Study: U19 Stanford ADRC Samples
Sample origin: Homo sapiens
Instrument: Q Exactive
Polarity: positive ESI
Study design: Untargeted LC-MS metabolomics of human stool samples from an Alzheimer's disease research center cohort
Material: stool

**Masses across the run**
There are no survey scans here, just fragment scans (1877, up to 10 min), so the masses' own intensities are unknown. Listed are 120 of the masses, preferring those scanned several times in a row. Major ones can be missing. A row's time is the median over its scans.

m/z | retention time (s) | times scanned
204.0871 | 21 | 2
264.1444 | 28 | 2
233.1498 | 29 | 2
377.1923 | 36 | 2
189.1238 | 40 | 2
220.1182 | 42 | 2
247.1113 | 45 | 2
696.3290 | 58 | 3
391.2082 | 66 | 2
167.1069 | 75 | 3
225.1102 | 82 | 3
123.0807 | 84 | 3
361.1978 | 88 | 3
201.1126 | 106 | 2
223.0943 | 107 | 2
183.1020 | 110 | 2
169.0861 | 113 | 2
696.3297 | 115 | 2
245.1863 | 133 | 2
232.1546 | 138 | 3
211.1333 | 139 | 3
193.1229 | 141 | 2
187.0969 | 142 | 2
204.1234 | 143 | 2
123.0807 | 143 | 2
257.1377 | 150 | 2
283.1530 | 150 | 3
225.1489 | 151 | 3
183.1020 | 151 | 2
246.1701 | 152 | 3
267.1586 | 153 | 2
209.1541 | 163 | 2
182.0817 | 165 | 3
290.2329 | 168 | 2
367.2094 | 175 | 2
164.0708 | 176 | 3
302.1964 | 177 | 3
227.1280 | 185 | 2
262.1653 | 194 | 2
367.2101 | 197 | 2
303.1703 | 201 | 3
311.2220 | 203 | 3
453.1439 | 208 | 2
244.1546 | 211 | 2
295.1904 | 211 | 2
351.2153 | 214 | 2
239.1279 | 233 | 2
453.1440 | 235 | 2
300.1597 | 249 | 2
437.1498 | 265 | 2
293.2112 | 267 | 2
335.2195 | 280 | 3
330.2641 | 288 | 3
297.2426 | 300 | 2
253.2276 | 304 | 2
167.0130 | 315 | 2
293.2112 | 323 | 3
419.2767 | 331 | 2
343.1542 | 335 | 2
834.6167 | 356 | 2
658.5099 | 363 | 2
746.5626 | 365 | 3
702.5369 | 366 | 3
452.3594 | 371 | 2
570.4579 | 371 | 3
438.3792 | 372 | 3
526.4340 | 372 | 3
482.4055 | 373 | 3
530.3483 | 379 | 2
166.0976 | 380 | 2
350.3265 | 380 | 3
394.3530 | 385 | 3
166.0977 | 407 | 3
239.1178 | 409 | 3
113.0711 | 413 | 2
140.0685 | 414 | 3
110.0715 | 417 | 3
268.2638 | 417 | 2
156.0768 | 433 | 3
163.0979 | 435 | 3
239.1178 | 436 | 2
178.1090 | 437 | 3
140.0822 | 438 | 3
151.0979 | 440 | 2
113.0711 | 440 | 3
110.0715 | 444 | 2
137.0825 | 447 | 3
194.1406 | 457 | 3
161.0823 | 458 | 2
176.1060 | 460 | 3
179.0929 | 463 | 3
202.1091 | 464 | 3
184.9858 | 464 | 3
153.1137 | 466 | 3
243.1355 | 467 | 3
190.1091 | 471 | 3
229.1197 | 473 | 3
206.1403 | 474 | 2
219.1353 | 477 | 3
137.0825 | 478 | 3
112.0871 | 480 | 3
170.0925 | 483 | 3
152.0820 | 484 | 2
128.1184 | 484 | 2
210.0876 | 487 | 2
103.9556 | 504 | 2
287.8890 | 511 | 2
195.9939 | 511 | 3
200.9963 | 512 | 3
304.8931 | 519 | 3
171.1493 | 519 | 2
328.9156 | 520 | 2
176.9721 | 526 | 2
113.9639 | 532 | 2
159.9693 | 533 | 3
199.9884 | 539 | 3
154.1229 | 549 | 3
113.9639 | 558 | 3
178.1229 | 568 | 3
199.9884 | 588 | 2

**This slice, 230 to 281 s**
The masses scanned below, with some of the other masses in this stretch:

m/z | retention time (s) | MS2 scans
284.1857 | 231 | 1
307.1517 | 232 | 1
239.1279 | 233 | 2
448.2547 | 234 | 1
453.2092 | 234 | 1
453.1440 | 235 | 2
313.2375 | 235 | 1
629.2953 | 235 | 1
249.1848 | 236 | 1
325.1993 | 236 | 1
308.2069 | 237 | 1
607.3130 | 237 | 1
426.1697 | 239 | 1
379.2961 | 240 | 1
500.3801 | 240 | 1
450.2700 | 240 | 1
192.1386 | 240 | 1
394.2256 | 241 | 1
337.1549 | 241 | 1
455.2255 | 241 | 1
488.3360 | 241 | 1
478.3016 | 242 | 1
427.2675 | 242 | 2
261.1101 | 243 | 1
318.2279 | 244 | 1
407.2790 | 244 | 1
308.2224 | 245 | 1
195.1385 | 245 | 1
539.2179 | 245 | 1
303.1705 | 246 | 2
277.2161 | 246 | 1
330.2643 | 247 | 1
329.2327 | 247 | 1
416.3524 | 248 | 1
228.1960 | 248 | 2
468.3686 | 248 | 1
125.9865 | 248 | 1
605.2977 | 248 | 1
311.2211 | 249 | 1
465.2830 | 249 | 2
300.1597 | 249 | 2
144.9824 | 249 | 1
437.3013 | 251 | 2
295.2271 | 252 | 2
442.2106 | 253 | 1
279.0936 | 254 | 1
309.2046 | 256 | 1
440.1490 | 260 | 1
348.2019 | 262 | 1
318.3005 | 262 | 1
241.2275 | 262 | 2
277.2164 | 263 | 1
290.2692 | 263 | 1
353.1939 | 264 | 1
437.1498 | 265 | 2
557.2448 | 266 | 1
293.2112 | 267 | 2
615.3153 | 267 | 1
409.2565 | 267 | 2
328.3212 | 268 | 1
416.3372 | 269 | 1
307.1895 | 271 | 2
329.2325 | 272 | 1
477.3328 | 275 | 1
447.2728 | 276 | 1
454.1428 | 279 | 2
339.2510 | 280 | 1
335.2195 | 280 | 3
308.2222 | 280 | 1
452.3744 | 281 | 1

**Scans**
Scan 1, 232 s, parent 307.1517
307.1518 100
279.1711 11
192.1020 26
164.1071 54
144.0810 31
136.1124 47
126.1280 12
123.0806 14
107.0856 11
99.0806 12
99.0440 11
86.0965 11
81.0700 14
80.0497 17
By mass alone: 164.1071 C10H14NO+, 144.0810 C10H10N+, 136.1124 C9H14N+, 123.0806 C8H11O+, 80.0497 C5H6N+. No formula scored well. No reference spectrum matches.

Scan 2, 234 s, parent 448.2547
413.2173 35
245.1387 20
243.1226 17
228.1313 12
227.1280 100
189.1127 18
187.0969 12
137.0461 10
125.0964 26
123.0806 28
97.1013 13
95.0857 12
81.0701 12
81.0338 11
Precursor loses H2O + NH3 to 413.2173. Assigned ions: 413.2173 C21H33O8+, 227.1280 C12H19O4+. Ion formula probably C21H38NO9+.

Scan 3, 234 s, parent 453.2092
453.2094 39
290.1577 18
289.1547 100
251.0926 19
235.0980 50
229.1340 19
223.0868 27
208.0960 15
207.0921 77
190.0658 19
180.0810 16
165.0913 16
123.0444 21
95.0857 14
Ion formula probably C21H34NaO9+. A better scan would help confirm this.

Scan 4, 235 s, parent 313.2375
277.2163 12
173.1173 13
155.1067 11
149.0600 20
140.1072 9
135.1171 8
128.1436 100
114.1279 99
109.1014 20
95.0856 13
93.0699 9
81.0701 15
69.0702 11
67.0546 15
Precursor loses 2 H2O to 277.2163. Assigned ions: 149.0600 C9H9O2+, 109.1014 C8H13+, 67.0546 C5H7+. C18H33O4+; most likely C18H32O4 as [M+H]+. No structure assigned.

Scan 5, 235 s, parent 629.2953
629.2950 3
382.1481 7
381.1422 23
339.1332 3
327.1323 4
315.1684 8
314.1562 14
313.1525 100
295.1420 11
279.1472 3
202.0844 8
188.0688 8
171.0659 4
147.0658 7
Fragment formulas: 313.1525 C16H22N2NaO3+, 295.1420 C16H20N2NaO2+. C33H42N4NaO7+; most likely C33H42N4O7 as [M+Na]+. No structure assigned. Estimated probability 0.83. Likely class: Tetrapyrroles and derivatives.

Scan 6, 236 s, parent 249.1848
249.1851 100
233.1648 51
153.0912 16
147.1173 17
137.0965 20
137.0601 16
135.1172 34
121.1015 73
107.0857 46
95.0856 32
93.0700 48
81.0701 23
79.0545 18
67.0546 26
By mass alone: 135.1172 C10H15+, 121.1015 C9H13+, 107.0857 C8H11+, 95.0856 C7H11+, 93.0700 C7H9+. No formula scored well. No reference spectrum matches.

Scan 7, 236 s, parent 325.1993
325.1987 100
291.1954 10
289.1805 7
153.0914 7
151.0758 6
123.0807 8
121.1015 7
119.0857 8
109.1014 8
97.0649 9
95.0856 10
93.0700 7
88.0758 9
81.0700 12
C16H30NaO5+; most likely C16H30O5 as [M+Na]+. No structure assigned. Another ion of the same compound would help confirm this. Estimated probability 0.85.

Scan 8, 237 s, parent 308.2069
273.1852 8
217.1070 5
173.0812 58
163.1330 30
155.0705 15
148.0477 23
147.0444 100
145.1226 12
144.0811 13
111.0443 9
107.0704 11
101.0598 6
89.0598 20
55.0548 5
Peaks explained: 163.1330 C8H19O3+, 155.0705 C8H11O3+, 147.0444 C9H7O2+, 89.0598 C4H9O2+. [M+NH4]+ of C14H26O6; best candidate, uncertain: 6-[2-(2-butoxyethoxy)ethoxy]-6-oxohexanoic acid, CCCCOCCOCCOC(=O)CCCCC(=O)O. Estimated probability 0.64.
Ranked candidates for C14H26O6 [M+NH4]+: 6-[2-(2-butoxyethoxy)ethoxy]-6-oxohexanoic acid, CCCCOCCOCCOC(=O)CCCCC(=O)O: 64% | none of these: 36%

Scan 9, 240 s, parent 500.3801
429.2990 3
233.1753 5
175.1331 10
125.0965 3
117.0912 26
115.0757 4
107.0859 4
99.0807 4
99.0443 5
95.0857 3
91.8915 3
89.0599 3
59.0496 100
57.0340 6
Fragments: 117.0912 C6H13O2+, 59.0496 C3H7O+. [M+NH4]+ of C24H50O9; best candidate, uncertain: PPG (8), CC(O)COC(C)COC(C)COC(C)COC(C)COC(C)COC(C)COC(C)CO. Estimated probability 0.57.
Ranked candidates for C24H50O9 [M+NH4]+: PPG (8), CC(O)COC(C)COC(C)COC(C)COC(C)COC(C)COC(C)COC(C)CO: 57% | CC(O)COC(C)COC(C)COC(C)COCC(C)OCC(C)OCC(C)OCC(C)O: 8% | none of these: 35%

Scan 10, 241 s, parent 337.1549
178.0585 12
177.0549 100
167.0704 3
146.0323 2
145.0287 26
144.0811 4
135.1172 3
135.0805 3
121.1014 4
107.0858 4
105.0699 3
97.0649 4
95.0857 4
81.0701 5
Assigned product ions: 177.0549 C10H9O3+, 145.0287 C9H5O2+, 81.0701 C6H9+. Likely COc1cc(C=CC(=O)NCCc2c[nH]c3ccccc23)ccc1O (C20H20N2O3, [M+H]+). Estimated probability 0.73.
Ranked candidates for C20H20N2O3 [M+H]+: COc1cc(C=CC(=O)NCCc2c[nH]c3ccccc23)ccc1O: 73% | none of these: 27%

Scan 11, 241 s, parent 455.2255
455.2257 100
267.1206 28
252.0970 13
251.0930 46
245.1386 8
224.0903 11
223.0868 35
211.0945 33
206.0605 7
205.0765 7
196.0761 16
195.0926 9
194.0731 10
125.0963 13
Ion formula C21H36NaO9+; adduct and structure open. A better scan would help confirm this.

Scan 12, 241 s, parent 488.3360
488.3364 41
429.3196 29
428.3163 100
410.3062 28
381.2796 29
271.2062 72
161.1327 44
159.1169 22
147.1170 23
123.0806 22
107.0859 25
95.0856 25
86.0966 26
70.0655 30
Precursor loses C2H4O2 to 428.3163. Ion formula probably C29H46NO5+. A better scan would help confirm this. Estimated probability 0.79.

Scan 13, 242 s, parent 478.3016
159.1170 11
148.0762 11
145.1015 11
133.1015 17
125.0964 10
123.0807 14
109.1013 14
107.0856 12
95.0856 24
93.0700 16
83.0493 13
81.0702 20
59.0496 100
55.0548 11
C23H44NO9+; most likely C23H40O9 as [M+NH4]+. No structure assigned. A better scan would help confirm this. Estimated probability 0.81.

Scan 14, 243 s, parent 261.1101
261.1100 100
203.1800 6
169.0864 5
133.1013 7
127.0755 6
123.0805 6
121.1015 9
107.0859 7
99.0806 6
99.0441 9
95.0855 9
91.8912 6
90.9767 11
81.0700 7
C13H18NaO4+; most likely C13H18O4 as [M+Na]+. No structure assigned. Estimated probability 0.91. Likely class: Benzene and substituted derivatives. Another ion of the same compound would help confirm this.

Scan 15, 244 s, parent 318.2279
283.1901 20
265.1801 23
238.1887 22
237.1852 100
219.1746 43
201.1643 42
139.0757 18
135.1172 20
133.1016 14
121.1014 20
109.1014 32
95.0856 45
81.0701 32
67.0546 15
Fragment formulas: 237.1852 C15H25O2+, 95.0856 C7H11+. C16H32NO5+; most likely C16H28O5 as [M+NH4]+. No structure assigned. Estimated probability 0.98.

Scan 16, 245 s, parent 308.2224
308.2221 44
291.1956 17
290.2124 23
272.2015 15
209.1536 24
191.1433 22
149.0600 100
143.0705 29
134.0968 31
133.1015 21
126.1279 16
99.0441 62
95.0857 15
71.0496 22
Peaks explained: 149.0600 C9H9O2+, 143.0705 C7H11O3+, 134.0968 C9H12N+, 99.0441 C5H7O2+. Ion formula C18H30NO3+; adduct and structure open. Estimated probability 0.98.

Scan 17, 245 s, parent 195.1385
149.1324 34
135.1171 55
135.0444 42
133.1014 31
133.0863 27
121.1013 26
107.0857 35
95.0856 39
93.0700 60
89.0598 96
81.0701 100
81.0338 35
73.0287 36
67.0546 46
Peaks explained: 135.1171 C10H15+, 93.0700 C7H9+, 81.0701 C6H9+. Ion formula C12H19O2+; adduct and structure open. Estimated probability 1.00.

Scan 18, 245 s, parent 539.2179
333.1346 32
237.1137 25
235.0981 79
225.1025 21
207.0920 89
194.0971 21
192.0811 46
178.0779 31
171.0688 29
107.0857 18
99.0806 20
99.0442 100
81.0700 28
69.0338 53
By mass alone: 107.0857 C8H11+, 99.0806 C6H11O+, 99.0442 C5H7O2+, 81.0700 C6H9+, 69.0338 C4H5O+. No formula scored well. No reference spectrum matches.

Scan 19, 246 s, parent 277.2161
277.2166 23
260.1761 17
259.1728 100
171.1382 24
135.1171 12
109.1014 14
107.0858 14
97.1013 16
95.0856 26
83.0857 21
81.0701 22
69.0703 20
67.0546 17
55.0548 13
Fragments: 171.1382 C10H19O2+, 95.0856 C7H11+, 83.0857 C6H11+, 81.0701 C6H9+, 69.0703 C5H9+, 67.0546 C5H7+. Ion formula C18H29O2+; adduct and structure open. Estimated probability 1.00.

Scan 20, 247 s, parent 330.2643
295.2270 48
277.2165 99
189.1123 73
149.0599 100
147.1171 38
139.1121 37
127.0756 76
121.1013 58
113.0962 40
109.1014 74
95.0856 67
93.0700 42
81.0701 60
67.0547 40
Assigned ions: 277.2165 C18H29O2+, 149.0599 C9H9O2+. Ion formula C18H36NO4+; adduct and structure open. Estimated probability 1.00.

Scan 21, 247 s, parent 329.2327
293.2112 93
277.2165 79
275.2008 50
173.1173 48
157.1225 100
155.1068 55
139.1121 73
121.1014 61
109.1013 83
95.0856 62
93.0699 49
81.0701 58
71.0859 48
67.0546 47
Precursor loses 2 H2O to 293.2112, 3 H2O to 275.2008. C18H33O5+; most likely C18H32O5 as [M+H]+. No structure assigned. Estimated probability 0.81.

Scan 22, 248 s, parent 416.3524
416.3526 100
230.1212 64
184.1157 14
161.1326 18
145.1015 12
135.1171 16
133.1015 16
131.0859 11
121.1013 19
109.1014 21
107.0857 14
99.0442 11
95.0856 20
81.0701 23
Assigned ions: 109.1014 C8H13+, 81.0701 C6H9+. Ion formula probably C27H46NO2+. Estimated probability 0.86. Likely class: Steroids and steroid derivatives.

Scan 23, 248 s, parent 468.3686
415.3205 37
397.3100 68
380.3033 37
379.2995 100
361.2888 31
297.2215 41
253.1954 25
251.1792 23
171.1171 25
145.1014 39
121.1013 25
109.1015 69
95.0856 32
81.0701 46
Peaks explained: 397.3100 C27H41O2+, 379.2995 C27H39O+, 109.1015 C8H13+, 81.0701 C6H9+. C27H50NO5+; most likely C27H46O5 as [M+NH4]+. No structure assigned. Estimated probability 0.94. Likely class: Steroids and steroid derivatives.

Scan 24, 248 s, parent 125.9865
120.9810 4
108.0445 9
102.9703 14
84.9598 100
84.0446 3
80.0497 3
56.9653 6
Reads as calcium adduct ion (CaC3H4NO2+). Estimated probability 0.65.

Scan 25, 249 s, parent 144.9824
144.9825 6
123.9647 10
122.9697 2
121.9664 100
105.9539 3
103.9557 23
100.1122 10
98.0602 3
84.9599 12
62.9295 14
Reads as inorganic or metal-containing ion. Estimated probability 0.80.

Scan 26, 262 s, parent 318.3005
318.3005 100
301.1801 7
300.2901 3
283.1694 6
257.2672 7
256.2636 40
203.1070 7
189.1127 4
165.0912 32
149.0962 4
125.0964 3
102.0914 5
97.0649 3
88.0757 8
Fragment formulas: 256.2636 C16H34NO+, 102.0914 C5H12NO+, 97.0649 C6H9O+, 88.0757 C4H10NO+. Ion formula C18H40NO3+; adduct and structure open.

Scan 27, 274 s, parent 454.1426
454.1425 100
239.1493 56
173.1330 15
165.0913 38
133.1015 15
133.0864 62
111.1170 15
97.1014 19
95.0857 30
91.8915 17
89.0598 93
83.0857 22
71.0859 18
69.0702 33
By mass alone: 165.0913 C10H13O2+, 133.0864 C6H13O3+, 95.0857 C7H11+, 89.0598 C4H9O2+, 69.0702 C5H9+. No formula scored well. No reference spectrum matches.

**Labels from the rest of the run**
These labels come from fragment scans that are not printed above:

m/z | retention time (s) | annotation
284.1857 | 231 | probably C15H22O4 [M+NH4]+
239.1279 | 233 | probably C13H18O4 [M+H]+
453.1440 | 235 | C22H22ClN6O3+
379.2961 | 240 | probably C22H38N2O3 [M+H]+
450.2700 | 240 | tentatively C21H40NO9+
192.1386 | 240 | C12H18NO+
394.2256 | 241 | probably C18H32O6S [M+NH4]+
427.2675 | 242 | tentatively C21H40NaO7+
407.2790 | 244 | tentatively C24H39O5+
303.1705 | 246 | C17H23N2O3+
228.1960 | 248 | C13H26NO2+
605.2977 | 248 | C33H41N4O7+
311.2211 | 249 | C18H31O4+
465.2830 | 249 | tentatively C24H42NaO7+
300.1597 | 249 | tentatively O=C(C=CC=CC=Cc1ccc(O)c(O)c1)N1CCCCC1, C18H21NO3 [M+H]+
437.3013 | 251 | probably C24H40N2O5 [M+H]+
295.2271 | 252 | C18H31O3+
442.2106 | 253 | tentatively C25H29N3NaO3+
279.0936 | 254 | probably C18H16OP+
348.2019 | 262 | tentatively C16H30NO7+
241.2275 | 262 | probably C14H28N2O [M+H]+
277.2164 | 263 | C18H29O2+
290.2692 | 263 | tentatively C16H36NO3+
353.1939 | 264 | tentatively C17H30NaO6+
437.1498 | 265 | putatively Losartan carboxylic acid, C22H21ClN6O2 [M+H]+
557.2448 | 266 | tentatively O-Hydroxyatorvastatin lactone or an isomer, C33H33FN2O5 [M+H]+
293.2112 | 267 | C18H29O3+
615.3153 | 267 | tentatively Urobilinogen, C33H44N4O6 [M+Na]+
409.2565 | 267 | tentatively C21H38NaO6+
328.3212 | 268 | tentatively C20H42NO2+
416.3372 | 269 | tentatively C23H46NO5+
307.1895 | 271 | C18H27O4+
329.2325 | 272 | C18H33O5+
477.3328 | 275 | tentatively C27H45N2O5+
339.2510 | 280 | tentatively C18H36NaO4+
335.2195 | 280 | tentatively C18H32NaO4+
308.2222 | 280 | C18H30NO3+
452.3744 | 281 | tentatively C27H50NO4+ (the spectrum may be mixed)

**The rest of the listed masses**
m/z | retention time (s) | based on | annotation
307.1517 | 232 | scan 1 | not assigned
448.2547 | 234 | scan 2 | tentatively C21H38NO9+
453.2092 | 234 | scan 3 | tentatively C21H34NaO9+
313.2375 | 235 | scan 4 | probably C18H32O4 [M+H]+
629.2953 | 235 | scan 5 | probably C33H42N4O7 [M+Na]+
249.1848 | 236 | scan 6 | not assigned
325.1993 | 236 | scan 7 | probably C16H30O5 [M+Na]+
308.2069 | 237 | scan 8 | tentatively 6-[2-(2-butoxyethoxy)ethoxy]-6-oxohexanoic acid, C14H26O6 [M+NH4]+, usually a lab contaminant
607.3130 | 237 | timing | probably [M+H]+ of the molecule that gives 629.2953 (C33H42N4O7)
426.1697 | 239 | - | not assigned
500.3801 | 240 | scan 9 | tentatively PPG (8), C24H50O9 [M+NH4]+, usually a lab contaminant
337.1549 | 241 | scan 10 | likely COc1cc(C=CC(=O)NCCc2c[nH]c3ccccc23)ccc1O, C20H20N2O3 [M+H]+
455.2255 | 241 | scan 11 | probably C21H36NaO9+
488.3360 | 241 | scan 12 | tentatively C29H46NO5+
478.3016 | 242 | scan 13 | probably C23H40O9 [M+NH4]+
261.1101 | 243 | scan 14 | probably C13H18O4 [M+Na]+
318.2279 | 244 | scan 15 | probably C16H28O5 [M+NH4]+
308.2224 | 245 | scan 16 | C18H30NO3+
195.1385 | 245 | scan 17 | C12H19O2+
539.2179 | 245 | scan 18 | not assigned
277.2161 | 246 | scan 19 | C18H29O2+
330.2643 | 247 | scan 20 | C18H36NO4+
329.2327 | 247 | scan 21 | probably C18H32O5 [M+H]+
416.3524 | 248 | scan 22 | tentatively C27H46NO2+
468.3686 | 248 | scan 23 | probably C27H46O5 [M+NH4]+
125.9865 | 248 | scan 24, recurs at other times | probably a calcium adduct ion (perhaps background, or a peak's tail)
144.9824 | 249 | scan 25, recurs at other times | probably an inorganic or metal-containing ion (perhaps background, or a peak's tail)
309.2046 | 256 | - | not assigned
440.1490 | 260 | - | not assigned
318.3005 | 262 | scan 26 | probably C18H40NO3+
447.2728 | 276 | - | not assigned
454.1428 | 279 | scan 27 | not assigned

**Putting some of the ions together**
- At 235 s, 2 masses probably come from one molecule, C33H42N4O7: 629.2953 [M+Na]+ and 607.3130 [M+H]+.